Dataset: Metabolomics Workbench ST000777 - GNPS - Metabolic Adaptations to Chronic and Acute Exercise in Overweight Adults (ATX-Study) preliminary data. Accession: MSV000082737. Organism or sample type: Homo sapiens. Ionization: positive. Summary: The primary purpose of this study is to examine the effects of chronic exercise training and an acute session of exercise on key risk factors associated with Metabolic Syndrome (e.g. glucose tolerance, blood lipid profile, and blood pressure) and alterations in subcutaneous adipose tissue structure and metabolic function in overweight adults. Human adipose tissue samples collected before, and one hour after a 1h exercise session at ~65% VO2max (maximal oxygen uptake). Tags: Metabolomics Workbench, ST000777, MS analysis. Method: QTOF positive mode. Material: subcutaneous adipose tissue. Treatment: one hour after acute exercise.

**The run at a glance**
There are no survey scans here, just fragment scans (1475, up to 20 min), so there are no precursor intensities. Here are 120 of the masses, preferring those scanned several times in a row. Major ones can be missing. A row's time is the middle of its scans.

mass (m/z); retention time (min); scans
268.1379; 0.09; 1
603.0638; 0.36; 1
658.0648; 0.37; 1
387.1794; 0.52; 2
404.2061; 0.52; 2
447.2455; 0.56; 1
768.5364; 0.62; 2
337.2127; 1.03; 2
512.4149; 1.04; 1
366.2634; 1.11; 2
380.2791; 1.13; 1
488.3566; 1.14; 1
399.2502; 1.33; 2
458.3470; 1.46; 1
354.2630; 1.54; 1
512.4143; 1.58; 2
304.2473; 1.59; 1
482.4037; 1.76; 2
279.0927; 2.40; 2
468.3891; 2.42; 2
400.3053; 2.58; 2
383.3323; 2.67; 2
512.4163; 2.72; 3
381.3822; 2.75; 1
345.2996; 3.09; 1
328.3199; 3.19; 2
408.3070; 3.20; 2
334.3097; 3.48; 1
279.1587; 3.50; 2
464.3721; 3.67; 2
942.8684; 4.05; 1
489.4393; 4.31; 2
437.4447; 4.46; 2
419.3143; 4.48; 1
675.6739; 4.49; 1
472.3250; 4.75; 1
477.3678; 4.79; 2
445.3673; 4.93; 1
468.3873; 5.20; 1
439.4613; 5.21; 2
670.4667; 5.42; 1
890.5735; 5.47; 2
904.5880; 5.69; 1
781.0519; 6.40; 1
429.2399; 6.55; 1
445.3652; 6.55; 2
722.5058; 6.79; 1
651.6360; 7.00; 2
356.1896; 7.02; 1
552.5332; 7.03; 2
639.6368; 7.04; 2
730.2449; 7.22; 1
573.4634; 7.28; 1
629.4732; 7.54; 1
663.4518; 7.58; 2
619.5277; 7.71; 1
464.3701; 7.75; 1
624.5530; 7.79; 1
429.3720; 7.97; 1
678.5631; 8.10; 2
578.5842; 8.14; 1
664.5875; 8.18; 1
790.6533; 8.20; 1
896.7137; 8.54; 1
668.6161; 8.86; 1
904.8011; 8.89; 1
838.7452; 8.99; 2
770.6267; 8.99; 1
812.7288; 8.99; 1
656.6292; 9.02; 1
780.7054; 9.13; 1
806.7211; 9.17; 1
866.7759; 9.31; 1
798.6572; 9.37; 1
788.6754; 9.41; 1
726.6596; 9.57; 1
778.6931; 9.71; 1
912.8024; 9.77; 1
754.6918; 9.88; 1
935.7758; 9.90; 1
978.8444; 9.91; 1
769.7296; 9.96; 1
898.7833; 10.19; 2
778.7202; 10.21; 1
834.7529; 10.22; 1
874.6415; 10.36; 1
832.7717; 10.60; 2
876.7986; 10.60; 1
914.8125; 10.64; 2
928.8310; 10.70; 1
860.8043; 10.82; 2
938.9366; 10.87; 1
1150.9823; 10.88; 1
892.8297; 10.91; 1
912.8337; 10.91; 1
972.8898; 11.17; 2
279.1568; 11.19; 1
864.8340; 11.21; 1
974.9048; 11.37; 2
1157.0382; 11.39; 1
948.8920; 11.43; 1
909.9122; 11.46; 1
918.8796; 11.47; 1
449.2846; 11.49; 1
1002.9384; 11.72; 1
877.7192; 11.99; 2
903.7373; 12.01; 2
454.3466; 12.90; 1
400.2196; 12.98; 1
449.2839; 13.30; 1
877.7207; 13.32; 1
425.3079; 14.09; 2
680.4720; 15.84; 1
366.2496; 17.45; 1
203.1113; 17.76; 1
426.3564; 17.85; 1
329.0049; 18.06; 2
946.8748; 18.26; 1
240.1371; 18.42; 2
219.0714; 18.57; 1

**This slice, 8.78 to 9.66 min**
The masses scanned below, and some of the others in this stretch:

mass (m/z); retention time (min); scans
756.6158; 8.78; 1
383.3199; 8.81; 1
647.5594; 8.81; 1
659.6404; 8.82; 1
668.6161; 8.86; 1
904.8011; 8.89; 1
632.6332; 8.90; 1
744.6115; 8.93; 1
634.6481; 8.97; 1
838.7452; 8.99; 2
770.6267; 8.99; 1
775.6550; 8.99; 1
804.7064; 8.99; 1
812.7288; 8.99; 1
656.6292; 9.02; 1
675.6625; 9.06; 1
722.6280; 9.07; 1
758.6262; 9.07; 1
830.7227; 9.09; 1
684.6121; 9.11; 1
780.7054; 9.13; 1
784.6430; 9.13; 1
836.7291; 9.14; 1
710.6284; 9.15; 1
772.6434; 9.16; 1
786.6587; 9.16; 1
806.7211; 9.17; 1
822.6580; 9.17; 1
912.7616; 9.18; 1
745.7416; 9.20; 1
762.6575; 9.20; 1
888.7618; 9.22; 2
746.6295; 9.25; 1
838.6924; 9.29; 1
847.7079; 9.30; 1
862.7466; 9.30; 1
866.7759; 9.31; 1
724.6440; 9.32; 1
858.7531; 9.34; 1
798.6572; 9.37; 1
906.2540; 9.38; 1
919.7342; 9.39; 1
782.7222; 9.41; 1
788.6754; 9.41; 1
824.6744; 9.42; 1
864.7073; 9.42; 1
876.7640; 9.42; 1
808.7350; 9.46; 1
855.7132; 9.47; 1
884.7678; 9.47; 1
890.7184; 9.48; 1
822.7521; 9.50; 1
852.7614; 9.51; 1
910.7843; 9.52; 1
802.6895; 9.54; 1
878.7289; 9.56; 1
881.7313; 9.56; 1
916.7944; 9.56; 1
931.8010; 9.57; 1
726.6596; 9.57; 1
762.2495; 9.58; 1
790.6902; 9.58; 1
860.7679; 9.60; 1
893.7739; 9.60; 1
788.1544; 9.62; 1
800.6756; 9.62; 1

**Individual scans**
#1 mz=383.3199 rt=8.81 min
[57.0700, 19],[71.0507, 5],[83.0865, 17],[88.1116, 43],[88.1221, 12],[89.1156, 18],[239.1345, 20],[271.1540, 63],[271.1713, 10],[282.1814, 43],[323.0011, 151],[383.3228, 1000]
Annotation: Low-mass fragments fit 88.1116 C5H14N+, 83.0865 C6H11+, 57.0700 C4H9+.

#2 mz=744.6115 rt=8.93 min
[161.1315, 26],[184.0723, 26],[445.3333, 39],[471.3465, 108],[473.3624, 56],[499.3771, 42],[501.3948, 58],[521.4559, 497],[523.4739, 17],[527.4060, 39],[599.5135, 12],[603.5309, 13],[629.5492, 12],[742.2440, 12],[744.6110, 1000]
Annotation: Ion formula probably C46H82NO6+.
Annotated peaks: 445.3333 = C28H45O4+; 471.3465 = C30H47O4+; 473.3624 = C30H49O4+; 499.3771 = C32H51O4+; 501.3948 = C32H53O4+; 521.4559 = C33H61O4+; 744.6110 = precursor

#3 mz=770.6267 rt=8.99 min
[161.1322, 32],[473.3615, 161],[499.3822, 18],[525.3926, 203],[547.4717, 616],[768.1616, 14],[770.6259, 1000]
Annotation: Ion formula probably C48H84NO6+.
Annotated peaks: 161.1322 = C12H17+; 473.3615 = C30H49O4+; 525.3926 = C34H53O4+; 547.4717 = C35H63O4+; 770.6259 = precursor

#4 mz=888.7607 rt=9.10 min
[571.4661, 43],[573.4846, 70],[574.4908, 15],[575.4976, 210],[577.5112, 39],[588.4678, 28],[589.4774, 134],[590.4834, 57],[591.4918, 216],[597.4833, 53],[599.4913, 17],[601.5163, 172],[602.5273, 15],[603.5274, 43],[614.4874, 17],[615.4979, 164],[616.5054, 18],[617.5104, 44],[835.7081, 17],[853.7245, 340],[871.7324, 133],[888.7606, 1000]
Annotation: The ion is C55H102NO7+. A better scan would help confirm this.

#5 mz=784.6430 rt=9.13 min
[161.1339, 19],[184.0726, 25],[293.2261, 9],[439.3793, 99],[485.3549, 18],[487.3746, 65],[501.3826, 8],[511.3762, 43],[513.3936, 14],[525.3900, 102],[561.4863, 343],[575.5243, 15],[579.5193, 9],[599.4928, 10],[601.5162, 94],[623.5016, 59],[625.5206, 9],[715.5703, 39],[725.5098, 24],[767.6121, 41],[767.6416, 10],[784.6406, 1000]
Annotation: Level 3: TG 46:6 | C49H82O6 | [M+NH4]+.
Annotated peaks: 439.3793 = C27H51O4+; 511.3762 = C33H51O4+; 513.3936 = C33H53O4+; 561.4863 = C36H65O4+; 575.5243 = C34H71O6+; 601.5162 = C39H69O4+; 623.5016 = C41H67O4+; 784.6406 = precursor

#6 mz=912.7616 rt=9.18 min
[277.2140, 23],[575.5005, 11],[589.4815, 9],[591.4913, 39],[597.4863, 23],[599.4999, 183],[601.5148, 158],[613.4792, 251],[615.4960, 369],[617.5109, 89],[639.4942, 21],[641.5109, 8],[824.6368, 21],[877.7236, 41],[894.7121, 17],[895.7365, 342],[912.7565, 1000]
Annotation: [M+NH4]+ of C57H98O7. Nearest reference: TG 54:6;O; the fit is partial. Class: triacylglycerol.
Annotated peaks: 613.4792 = C39H65O5+; 615.4960 = C39H67O5+; 895.7365 = C57H99O7+ (loss of NH3); 912.7565 = precursor

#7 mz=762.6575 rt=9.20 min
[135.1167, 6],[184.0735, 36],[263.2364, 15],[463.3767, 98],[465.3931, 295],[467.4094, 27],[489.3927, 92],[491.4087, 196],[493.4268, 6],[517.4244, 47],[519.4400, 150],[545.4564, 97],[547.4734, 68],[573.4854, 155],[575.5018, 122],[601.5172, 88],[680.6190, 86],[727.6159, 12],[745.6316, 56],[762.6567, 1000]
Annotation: The ion is C47H88NO6+. Likely class: Glycerolipids.
Annotated peaks: 263.2364 = C18H31O+; 463.3767 = C29H51O4+; 465.3931 = C29H53O4+; 467.4094 = C29H55O4+; 489.3927 = C31H53O4+; 491.4087 = C31H55O4+; 517.4244 = C33H57O4+; 519.4400 = C33H59O4+; 545.4564 = C35H61O4+; 547.4734 = C35H63O4+; 573.4854 = C37H65O4+; 575.5018 = C37H67O4+; 601.5172 = C39H69O4+; 680.6190 = C42H82NO5+ (loss of C5H6O); 745.6316 = C47H85O6+ (loss of NH3); 762.6567 = precursor

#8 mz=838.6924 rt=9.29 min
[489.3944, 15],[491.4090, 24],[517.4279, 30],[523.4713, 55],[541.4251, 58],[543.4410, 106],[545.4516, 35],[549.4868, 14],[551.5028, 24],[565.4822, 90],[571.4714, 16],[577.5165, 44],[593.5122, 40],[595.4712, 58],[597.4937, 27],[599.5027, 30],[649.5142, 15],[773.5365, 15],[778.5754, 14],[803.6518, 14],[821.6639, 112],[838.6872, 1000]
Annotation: The ion is C53H92NO6+. Likely class: Glycerolipids.
Annotated peaks: 489.3944 = C31H53O4+; 491.4090 = C31H55O4+; 523.4713 = C33H63O4+; 541.4251 = C35H57O4+; 543.4410 = C35H59O4+; 549.4868 = C35H65O4+; 551.5028 = C35H67O4+; 565.4822 = C35H65O5+; 571.4714 = C37H63O4+; 577.5165 = C37H69O4+; 593.5122 = C37H69O5+; 595.4712 = C39H63O4+; 599.5027 = C39H67O4+; 803.6518 = C53H87O5+ (loss of H2O + NH3); 821.6639 = C53H89O6+ (loss of NH3); 838.6872 = precursor

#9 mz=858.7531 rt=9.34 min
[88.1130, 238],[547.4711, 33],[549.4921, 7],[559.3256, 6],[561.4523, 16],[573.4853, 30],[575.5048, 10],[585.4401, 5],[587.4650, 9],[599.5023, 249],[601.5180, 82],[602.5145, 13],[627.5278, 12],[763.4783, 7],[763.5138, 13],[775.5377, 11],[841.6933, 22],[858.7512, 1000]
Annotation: The ion is C54H100NO6+.
Annotated peaks: 547.4711 = C35H63O4+; 561.4523 = C35H61O5+; 573.4853 = C37H65O4+; 575.5048 = C37H67O4+; 599.5023 = C39H67O4+; 601.5180 = C39H69O4+; 602.5145 = C38H68NO4+; 858.7512 = precursor

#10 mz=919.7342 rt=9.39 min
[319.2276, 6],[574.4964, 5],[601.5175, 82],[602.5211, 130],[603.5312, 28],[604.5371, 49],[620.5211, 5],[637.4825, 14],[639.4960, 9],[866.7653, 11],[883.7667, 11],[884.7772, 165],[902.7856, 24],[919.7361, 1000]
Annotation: The ion is C57H100NaO7+. Likely class: Glycerolipids. Another ion of the same compound would help confirm this.

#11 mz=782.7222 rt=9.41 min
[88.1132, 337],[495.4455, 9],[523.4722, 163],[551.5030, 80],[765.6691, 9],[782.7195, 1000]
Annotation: The ion is C48H96NO6+. A better scan would help confirm this.

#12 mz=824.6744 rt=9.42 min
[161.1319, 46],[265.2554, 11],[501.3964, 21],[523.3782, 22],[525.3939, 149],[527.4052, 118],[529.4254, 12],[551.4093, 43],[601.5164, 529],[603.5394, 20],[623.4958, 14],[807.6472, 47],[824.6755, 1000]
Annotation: Ion formula probably C52H90NO6+.
Annotated peaks: 161.1319 = C12H17+; 523.3782 = C34H51O4+; 525.3939 = C34H53O4+; 551.4093 = C36H55O4+; 601.5164 = C39H69O4+; 807.6472 = C52H87O6+ (loss of NH3); 824.6755 = precursor

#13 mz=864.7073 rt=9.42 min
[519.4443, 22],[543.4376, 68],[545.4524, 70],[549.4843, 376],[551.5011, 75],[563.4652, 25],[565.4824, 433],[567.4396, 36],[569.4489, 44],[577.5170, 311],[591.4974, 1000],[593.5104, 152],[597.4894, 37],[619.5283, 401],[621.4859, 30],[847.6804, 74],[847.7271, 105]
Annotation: Ion formula probably C55H94NO6+.
Annotated peaks: 551.5011 = C35H67O4+; 565.4824 = C35H65O5+; 577.5170 = C37H69O4+; 591.4974 = C37H67O5+; 619.5283 = C39H71O5+; 847.6804 = C55H91O6+ (loss of NH3)

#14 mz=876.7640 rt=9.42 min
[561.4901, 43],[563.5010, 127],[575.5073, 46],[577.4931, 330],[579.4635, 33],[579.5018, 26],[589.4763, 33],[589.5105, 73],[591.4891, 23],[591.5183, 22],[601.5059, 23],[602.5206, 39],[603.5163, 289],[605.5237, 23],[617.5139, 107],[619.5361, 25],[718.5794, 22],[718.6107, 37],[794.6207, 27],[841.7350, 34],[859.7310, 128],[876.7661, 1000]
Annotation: Ion formula probably C54H102NO7+.
Annotated peaks: 561.4901 = C36H65O4+; 563.5010 = C36H67O4+; 579.4635 = C35H63O6+; 579.5018 = C36H67O5+; 591.5183 = C34H71O7+; 601.5059 = C35H69O7+; 603.5163 = C35H71O7+; 617.5139 = C39H69O5+; 718.6107 = C45H82O6+•; 876.7661 = precursor

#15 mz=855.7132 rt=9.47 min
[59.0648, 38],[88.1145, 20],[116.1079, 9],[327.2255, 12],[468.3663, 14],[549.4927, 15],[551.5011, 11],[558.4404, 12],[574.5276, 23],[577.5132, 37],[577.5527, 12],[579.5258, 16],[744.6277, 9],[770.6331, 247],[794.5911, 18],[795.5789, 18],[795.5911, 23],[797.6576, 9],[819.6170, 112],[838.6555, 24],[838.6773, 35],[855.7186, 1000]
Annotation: Ion formula probably C53H95N2O6+. Another ion of the same compound would help confirm this.

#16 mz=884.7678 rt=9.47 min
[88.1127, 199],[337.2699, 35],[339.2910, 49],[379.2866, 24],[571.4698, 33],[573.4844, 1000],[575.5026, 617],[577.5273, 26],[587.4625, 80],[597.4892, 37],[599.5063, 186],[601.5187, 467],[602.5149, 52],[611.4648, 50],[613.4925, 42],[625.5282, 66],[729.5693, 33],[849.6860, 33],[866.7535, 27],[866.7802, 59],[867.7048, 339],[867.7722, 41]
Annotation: The ion is C56H102NO6+. Likely class: Glycerolipids.
Annotated peaks: 339.2910 = C21H39O3+; 573.4844 = C37H65O4+; 575.5026 = C37H67O4+; 599.5063 = C39H67O4+; 601.5187 = C39H69O4+; 602.5149 = C38H68NO4+

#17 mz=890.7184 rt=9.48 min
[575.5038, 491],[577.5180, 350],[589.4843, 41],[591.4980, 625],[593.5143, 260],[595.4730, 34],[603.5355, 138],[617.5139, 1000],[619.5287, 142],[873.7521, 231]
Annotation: Ion formula probably C57H96NO6+.
Annotated peaks: 575.5038 = C37H67O4+; 577.5180 = C37H69O4+; 589.4843 = C37H65O5+; 591.4980 = C37H67O5+; 593.5143 = C37H69O5+; 603.5355 = C39H71O4+; 617.5139 = C39H69O5+; 619.5287 = C39H71O5+

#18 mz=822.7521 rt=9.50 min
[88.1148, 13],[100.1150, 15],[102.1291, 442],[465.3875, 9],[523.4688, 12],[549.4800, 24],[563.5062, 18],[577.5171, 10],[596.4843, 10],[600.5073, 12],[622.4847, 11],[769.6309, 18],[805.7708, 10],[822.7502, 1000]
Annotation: Ion formula probably C51H100NO6+. A better scan would help confirm this.

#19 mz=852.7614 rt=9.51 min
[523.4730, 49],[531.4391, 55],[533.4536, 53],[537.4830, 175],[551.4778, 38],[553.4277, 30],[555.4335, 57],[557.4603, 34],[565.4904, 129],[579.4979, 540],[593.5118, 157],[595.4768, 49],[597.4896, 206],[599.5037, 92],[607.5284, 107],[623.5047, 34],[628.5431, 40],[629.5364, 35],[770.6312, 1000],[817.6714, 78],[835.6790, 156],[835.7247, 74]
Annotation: Ion formula probably C52H102NO7+.

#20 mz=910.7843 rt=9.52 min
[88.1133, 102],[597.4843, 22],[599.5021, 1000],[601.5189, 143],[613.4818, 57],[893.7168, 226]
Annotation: Likely formula C58H100O6 ([M+NH4]+, ion C58H104NO6+). Likely class: Glycerolipids.
Annotated peaks: 599.5021 = C39H67O4+; 601.5189 = C39H69O4+; 613.4818 = C39H65O5+

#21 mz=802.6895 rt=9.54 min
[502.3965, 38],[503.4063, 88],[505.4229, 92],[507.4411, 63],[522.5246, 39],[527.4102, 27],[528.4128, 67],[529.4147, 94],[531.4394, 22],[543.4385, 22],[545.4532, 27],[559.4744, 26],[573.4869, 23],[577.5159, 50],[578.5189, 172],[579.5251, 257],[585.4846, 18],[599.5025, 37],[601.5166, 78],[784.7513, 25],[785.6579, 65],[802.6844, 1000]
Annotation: Level 4: C50H92NO6+.
Annotated peaks: 505.4229 = C32H57O4+; 507.4411 = C32H59O4+; 522.5246 = C34H68NO2+; 529.4147 = C33H55NO4+•; 531.4394 = C34H59O4+; 543.4385 = C35H59O4+; 545.4532 = C35H61O4+; 559.4744 = C36H63O4+; 573.4869 = C37H65O4+; 577.5159 = C37H69O4+; 585.4846 = C38H65O4+; 599.5025 = C39H67O4+; 601.5166 = C39H69O4+; 802.6844 = precursor

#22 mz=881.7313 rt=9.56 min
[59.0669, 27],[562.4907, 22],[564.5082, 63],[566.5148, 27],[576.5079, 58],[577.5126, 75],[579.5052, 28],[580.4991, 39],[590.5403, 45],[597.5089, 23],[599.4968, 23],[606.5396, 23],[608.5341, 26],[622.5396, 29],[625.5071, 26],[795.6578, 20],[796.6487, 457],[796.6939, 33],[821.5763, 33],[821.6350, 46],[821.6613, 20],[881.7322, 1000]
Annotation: Ion formula probably C55H97N2O6+. Another ion of the same compound would help confirm this.

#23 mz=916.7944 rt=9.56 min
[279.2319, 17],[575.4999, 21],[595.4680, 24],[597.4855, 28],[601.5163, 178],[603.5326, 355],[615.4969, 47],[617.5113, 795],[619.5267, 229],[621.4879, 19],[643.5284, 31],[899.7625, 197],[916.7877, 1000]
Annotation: Precursor ion composition C57H106NO7+; no structure assigned.
Annotated peaks: 601.5163 = C39H69O4+; 603.5326 = C39H71O4+; 615.4969 = C39H67O5+; 617.5113 = C39H69O5+; 619.5267 = C39H71O5+; 916.7877 = precursor

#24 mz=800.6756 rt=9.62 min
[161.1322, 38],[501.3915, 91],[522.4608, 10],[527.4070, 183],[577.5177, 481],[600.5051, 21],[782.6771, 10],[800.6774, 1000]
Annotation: Ion formula probably C50H90NO6+.
Annotated peaks: 161.1322 = C12H17+; 501.3915 = C32H53O4+; 527.4070 = C34H55O4+; 577.5177 = C37H69O4+; 800.6774 = precursor

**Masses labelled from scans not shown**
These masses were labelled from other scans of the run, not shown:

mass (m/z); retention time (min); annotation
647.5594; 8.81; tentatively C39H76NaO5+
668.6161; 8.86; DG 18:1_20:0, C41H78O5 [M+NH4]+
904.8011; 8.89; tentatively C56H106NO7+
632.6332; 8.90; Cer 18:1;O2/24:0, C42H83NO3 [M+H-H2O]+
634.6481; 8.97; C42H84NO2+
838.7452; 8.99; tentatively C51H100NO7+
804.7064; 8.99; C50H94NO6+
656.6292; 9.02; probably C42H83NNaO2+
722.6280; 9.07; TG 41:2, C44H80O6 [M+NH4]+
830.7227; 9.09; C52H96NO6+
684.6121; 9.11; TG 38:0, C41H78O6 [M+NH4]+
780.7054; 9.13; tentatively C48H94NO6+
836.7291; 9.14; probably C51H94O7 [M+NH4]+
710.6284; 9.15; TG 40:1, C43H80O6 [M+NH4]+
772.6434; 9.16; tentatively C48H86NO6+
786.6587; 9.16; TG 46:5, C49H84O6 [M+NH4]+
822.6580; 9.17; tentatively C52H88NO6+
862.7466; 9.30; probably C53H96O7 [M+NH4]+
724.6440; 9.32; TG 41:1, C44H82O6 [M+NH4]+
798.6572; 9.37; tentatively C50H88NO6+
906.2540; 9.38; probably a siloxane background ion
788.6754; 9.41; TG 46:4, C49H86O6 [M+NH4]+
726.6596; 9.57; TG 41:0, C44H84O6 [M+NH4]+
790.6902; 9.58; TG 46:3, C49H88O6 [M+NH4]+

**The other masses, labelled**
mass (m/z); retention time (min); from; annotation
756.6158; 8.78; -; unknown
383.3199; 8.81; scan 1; unknown
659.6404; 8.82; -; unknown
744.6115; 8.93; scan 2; tentatively C46H82NO6+
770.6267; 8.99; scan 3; tentatively C48H84NO6+
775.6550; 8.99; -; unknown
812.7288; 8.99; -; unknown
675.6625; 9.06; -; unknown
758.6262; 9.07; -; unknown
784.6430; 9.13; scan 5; TG 46:6, C49H82O6 [M+NH4]+
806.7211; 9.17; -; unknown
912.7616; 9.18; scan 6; tentatively TG 54:6;O or an isomer, C57H98O7 [M+NH4]+
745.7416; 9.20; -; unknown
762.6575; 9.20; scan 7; C47H88NO6+
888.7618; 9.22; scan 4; probably C55H102NO7+
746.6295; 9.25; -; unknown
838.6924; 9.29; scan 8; C53H92NO6+
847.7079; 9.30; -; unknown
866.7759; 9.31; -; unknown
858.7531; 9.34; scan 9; C54H100NO6+
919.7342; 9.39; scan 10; probably C57H100NaO7+
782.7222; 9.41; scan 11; probably C48H96NO6+
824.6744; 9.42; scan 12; tentatively C52H90NO6+
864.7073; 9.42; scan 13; tentatively C55H94NO6+
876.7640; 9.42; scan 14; tentatively C54H102NO7+
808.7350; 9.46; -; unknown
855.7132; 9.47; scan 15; tentatively C53H95N2O6+
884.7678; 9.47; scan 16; C56H102NO6+
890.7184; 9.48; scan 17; tentatively C57H96NO6+
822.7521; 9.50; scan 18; tentatively C51H100NO6+
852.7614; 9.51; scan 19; tentatively C52H102NO7+
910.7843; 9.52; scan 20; probably C58H100O6 [M+NH4]+
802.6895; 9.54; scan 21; C50H92NO6+
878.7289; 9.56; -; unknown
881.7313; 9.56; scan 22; tentatively C55H97N2O6+
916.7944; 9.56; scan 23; C57H106NO7+
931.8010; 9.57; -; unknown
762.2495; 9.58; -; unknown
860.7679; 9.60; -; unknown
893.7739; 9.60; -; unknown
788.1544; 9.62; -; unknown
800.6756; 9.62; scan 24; tentatively C50H90NO6+